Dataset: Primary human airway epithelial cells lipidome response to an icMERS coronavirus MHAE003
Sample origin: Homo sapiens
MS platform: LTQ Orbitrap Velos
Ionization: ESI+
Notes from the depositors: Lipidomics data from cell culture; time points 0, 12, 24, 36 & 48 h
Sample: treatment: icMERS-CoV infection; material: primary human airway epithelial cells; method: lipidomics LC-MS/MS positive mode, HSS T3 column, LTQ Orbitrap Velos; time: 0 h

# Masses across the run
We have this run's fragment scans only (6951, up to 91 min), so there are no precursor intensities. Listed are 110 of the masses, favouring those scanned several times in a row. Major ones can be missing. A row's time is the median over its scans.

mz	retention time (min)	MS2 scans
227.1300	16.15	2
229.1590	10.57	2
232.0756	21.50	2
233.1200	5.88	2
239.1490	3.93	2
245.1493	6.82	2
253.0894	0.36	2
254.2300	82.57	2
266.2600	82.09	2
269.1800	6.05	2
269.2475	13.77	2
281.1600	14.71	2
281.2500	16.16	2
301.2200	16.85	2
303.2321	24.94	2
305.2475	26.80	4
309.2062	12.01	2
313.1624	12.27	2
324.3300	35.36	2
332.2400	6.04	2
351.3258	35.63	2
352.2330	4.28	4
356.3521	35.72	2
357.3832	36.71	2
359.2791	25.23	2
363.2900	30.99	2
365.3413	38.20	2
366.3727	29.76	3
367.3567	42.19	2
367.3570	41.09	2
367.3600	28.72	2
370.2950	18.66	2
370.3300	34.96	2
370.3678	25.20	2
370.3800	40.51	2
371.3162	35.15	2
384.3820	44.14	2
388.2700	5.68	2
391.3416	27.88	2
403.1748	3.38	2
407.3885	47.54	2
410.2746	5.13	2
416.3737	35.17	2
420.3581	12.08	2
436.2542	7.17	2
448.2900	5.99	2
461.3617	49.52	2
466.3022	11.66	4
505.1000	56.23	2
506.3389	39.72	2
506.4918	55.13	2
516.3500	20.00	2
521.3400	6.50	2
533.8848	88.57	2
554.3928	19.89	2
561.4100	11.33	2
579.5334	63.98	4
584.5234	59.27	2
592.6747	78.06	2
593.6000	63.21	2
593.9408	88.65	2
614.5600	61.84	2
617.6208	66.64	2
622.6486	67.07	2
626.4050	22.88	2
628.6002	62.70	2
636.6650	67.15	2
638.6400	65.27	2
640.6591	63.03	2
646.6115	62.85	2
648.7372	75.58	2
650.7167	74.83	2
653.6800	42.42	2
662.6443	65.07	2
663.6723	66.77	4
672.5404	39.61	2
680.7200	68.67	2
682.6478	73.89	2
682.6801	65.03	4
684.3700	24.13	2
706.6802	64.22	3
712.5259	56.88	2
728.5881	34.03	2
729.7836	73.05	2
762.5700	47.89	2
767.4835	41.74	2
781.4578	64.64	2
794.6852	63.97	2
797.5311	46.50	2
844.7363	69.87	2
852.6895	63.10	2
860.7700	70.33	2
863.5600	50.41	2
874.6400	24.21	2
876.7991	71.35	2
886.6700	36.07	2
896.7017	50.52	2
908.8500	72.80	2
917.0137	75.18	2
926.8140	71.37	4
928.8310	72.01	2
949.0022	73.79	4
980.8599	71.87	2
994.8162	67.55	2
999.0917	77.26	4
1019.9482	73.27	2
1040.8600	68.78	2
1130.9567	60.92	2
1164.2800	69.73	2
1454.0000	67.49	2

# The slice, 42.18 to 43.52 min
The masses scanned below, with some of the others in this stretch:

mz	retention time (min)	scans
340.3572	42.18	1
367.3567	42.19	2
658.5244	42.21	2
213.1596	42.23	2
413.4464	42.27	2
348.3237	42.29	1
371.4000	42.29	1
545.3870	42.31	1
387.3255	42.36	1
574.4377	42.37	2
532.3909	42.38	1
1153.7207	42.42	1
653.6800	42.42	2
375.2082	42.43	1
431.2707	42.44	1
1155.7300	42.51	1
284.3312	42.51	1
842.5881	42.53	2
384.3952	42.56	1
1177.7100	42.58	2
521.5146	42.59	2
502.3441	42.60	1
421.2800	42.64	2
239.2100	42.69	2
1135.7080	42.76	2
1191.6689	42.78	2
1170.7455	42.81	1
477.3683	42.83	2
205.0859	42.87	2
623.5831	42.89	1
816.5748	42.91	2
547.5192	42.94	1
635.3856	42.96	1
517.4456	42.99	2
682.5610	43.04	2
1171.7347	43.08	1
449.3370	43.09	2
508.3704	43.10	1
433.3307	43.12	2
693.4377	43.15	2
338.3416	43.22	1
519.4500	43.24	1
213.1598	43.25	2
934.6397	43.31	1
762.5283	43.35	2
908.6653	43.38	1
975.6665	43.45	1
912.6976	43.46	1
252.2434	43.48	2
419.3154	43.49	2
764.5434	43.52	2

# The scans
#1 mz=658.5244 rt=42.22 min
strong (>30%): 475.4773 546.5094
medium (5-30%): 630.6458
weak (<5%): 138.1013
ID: Likely inorganic or metal-containing ion. A better scan would help confirm this.

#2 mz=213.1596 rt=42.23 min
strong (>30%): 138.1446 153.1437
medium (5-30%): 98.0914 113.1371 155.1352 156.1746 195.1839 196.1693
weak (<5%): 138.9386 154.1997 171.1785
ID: Tentative composition C11H21N2O2+. Some main peaks are unassigned, so the spectrum may be mixed.

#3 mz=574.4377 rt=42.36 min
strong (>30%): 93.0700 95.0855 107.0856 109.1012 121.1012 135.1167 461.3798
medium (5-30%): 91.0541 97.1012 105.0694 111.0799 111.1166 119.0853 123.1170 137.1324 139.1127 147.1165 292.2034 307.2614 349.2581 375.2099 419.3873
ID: Tentative formulas, best first: C35H61NO3P+, score 0.10. Small ions: 147.1165 C11H15+, 139.1127 C9H15O+, 137.1324 C10H17+, 135.1167 C10H15+, 123.1170 C9H15+, 121.1012 C9H13+, 119.0853 C9H11+, 111.1166 C8H15+, 109.1012 C8H13+, 107.0856 C8H11+, 105.0694 C8H9+, 97.1012 C7H13+, 95.0855 C7H11+, 93.0700 C7H9+, 91.0541 C7H7+.

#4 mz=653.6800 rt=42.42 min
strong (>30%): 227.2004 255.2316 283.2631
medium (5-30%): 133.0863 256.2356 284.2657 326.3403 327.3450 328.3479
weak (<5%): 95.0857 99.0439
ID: Tentative formulas, best first: C43H89O3+, score 0.55. If right, neutral C43H88O3, [M+H]+. If C43H89O3+: assigned ions: 283.2631 C18H35O2+, 255.2316 C16H31O2+, 227.2004 C14H27O2+.

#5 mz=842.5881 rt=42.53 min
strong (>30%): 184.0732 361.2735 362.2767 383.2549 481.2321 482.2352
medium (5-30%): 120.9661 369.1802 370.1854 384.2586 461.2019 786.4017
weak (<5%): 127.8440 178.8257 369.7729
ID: Tentative composition C46H85NO10P+.
Assigned peaks:
184.0732 = C5H15NO4P+
361.2735 = C23H37O3+
369.1802 = C19H30O5P+
370.1854 = C18H28NO7+
383.2549 = C18H40O6P+

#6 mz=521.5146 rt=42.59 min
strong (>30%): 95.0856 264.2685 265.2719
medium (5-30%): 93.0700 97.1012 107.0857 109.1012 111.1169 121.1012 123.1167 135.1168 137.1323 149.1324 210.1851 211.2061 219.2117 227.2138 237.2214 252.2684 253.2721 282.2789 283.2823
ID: Small ions: 149.1324 C11H17+, 137.1323 C10H17+, 135.1168 C10H15+, 123.1167 C9H15+, 121.1012 C9H13+, 111.1169 C8H15+, 109.1012 C8H13+, 107.0857 C8H11+, 97.1012 C7H13+, 95.0856 C7H11+, 93.0700 C7H9+.

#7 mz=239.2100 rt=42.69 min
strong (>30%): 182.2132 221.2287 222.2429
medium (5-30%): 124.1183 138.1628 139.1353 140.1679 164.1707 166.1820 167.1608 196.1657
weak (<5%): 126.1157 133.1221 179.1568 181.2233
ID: Composition C14H27N2O+; not identified further. A better scan would help confirm this. Some main peaks are unassigned, so the spectrum may be mixed.

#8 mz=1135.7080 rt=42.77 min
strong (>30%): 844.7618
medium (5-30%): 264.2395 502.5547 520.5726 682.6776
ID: C57H103N2O20+; most likely C57H104N2O21 as [M+H-H2O]+. No structure assigned. A better scan would help confirm this.
Assigned peaks:
682.6776 = C46H86N2O+•
Chance of each structure for C57H104N2O21 [M+H-H2O]+:
GM3 d18:1/16:0, CCCCCCCCCCCCCC=CC(O)C(COC1OC(CO)C(OC2OC(CO)C(O)C(OC3(C(=O)O)CC(O)C(NC(C)=O)C(C(O)C(O)CO)O3)C2O)C(O)C1O)NC(=O)CCCCCCCCCCCCCCC: 0.21
none of these: 0.79

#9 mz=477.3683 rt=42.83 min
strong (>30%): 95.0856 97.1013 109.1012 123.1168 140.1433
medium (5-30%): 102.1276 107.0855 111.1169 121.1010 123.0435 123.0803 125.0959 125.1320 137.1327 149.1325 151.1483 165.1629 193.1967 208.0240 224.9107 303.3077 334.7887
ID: Tentative formulas, best first: C28H49N2O4+, score 0.59. If right, neutral C28H48N2O4, [M+H]+. If C28H49N2O4+: peaks explained: 165.1629 C12H21+, 151.1483 C11H19+, 149.1325 C11H17+, 140.1433 C9H18N+, 137.1327 C10H17+, 125.1320 C9H17+, 125.0959 C8H13O+, 123.1168 C9H15+, 123.0803 C8H11O+, 123.0435 C7H7O2+, 121.1010 C9H13+, 111.1169 C8H15+, 109.1012 C8H13+, 107.0855 C8H11+, 102.1276 C6H16N+, 97.1013 C7H13+, 95.0856 C7H11+.

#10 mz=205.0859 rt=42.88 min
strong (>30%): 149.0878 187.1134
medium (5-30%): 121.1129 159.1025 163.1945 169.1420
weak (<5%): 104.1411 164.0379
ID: Tentative composition C12H13O3+. A better scan would help confirm this. Some main peaks are unassigned, so the spectrum may be mixed.

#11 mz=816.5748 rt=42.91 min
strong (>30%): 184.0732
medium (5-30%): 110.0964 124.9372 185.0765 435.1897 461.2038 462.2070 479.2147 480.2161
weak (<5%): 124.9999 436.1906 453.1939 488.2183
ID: Likely the lipid PC 36:3;O2 (C44H82NO10P, [M+H]+).
Assigned peaks:
110.0964 = C7H12N+
124.9999 = C2H6O4P+
184.0732 = C5H15NO4P+

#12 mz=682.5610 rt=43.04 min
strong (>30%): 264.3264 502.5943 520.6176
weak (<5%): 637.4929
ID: Composition C40H76NO7+; not identified further. A better scan would help confirm this. Some main peaks are unassigned, so the spectrum may be mixed.

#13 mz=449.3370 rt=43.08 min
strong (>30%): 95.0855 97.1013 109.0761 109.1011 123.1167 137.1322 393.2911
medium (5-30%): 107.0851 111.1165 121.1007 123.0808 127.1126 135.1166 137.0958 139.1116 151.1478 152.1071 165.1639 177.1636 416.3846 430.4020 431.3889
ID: Tentative formulas, best first: C26H45N2O4+, score 0.59. If right, neutral C26H44N2O4, [M+H]+. If C26H45N2O4+: assigned product ions: 177.1636 C13H21+, 165.1639 C12H21+, 152.1071 C9H14NO+, 151.1478 C11H19+, 139.1116 C9H15O+, 137.1322 C10H17+, 137.0958 C9H13O+, 135.1166 C10H15+, 127.1126 C8H15O+, 123.1167 C9H15+, 123.0808 C8H11O+, 121.1007 C9H13+, 111.1165 C8H15+, 109.1011 C8H13+, 109.0761 C6H9N2+, 107.0851 C8H11+, 97.1013 C7H13+, 95.0855 C7H11+.

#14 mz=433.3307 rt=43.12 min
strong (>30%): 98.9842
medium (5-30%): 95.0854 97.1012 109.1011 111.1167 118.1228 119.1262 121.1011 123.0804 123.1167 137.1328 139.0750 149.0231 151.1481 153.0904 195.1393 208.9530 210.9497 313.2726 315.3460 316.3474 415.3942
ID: Tentative composition C27H45O4+.

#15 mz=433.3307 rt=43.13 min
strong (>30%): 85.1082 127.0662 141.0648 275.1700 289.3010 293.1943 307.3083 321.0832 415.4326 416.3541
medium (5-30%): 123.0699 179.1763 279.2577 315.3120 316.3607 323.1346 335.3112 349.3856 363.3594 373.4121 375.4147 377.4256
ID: Tentative composition C27H45O4+. Some main peaks are unassigned, so the spectrum may be mixed.

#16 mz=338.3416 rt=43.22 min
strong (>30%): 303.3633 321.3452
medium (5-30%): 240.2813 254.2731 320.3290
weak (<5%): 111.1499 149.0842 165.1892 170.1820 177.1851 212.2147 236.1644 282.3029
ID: Tentative composition C22H44NO+. A better scan would help confirm this.

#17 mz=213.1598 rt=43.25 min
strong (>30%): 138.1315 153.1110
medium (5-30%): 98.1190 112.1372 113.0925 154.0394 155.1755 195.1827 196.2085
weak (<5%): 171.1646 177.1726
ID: Composition C11H21N2O2+; not identified further. A better scan would help confirm this. Some main peaks are unassigned, so the spectrum may be mixed.

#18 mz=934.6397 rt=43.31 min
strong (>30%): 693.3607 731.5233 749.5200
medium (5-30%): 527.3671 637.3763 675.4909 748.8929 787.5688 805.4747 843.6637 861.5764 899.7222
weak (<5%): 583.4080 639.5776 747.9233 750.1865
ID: Tentatively CC(C)(C)c1cc(CCC(=O)OCC(CO)(COC(=O)CCc2cc(C(C)(C)C)c(O)c(C(C)(C)C)c2)COC(=O)CCc2cc(C(C)(C)C)c(O)c(C(C)(C)C)c2)cc(C(C)(C)C)c1O (C56H84O10, [M+NH4]+). A better scan would help confirm this.
Assigned peaks:
637.3763 = C38H53O8+
693.3607 = C40H53O10+
731.5233 = C47H71O6+
749.5200 = C43H73O10+
Chance of each structure for C56H84O10 [M+NH4]+:
CC(C)(C)c1cc(CCC(=O)OCC(CO)(COC(=O)CCc2cc(C(C)(C)C)c(O)c(C(C)(C)C)c2)COC(=O)CCc2cc(C(C)(C)C)c(O)c(C(C)(C)C)c2)cc(C(C)(C)C)c1O: 0.64
none of these: 0.36

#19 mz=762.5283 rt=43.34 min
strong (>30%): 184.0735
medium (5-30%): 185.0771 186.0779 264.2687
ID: C40H77NO10P+; most likely C40H76NO10P as [M+H]+. No structure assigned.
Assigned peaks:
184.0735 = C5H15NO4P+
264.2687 = C18H34N+

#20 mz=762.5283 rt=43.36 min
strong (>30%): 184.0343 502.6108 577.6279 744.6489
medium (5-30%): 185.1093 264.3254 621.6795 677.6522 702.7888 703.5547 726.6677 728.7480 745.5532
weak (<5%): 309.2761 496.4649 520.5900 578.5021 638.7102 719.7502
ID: Tentative composition C40H77NO10P+. Some main peaks are unassigned, so the spectrum may be mixed.

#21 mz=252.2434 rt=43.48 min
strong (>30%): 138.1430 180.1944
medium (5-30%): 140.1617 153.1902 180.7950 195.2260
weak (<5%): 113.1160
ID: Composition C15H30N3+; not identified further. A better scan would help confirm this. Some main peaks are unassigned, so the spectrum may be mixed.

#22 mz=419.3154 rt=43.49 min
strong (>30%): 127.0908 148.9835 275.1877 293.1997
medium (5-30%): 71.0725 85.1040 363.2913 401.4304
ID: Tentative composition C26H43O4+. A better scan would help confirm this. Some main peaks are unassigned, so the spectrum may be mixed.

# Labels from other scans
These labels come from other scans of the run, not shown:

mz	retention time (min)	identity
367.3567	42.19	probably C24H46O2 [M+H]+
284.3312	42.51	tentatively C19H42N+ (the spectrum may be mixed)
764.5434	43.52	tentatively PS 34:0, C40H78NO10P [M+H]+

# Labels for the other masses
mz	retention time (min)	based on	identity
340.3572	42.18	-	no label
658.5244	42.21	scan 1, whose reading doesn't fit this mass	no label
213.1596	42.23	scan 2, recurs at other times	tentatively C11H21N2O2+ (the spectrum may be mixed) (perhaps background, or a peak's tail)
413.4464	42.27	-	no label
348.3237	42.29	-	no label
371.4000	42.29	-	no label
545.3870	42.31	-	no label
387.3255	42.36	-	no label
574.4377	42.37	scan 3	no label
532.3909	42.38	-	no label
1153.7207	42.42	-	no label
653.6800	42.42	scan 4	no label
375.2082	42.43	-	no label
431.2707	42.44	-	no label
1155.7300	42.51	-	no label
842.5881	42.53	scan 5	tentatively C46H85NO10P+
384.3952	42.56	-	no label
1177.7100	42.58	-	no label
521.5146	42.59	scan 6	no label
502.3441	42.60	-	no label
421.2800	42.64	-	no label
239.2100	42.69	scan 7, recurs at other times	probably C14H27N2O+ (the spectrum may be mixed) (perhaps background, or a peak's tail)
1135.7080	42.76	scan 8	probably C57H104N2O21 [M+H-H2O]+
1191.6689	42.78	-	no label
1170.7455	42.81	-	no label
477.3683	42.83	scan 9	no label
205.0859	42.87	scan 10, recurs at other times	tentatively C12H13O3+ (the spectrum may be mixed) (perhaps background, or a peak's tail)
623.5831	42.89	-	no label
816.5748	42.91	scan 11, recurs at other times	likely PC 36:3;O2, C44H82NO10P [M+H]+ (perhaps background, or a peak's tail)
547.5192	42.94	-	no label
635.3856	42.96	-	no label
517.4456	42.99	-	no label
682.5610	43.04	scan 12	probably C40H76NO7+ (the spectrum may be mixed)
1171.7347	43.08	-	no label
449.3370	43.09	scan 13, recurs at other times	no label (perhaps background, or a peak's tail)
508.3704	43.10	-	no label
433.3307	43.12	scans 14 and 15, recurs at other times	tentatively C27H45O4+ (perhaps background, or a peak's tail)
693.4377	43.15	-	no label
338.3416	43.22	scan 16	tentatively C22H44NO+
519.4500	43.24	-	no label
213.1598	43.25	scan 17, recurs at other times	probably C11H21N2O2+ (the spectrum may be mixed) (perhaps background, or a peak's tail)
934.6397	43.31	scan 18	tentatively CC(C)(C)c1cc(CCC(=O)OCC(CO)(COC(=O)CCc2cc(C(C)(C)C)c(O)c(C(C)(C)C)c2)COC(=O)CCc2cc(C(C)(C)C)c(O)c(C(C)(C)C)c2)cc(C(C)(C)C)c1O, C56H84O10 [M+NH4]+, usually a lab contaminant
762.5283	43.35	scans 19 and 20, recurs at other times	probably C40H76NO10P [M+H]+ (perhaps background, or a peak's tail)
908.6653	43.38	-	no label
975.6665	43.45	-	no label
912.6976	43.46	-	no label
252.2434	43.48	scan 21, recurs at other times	probably C15H30N3+ (the spectrum may be mixed) (perhaps background, or a peak's tail)
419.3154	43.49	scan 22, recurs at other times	tentatively C26H43O4+ (the spectrum may be mixed) (perhaps background, or a peak's tail)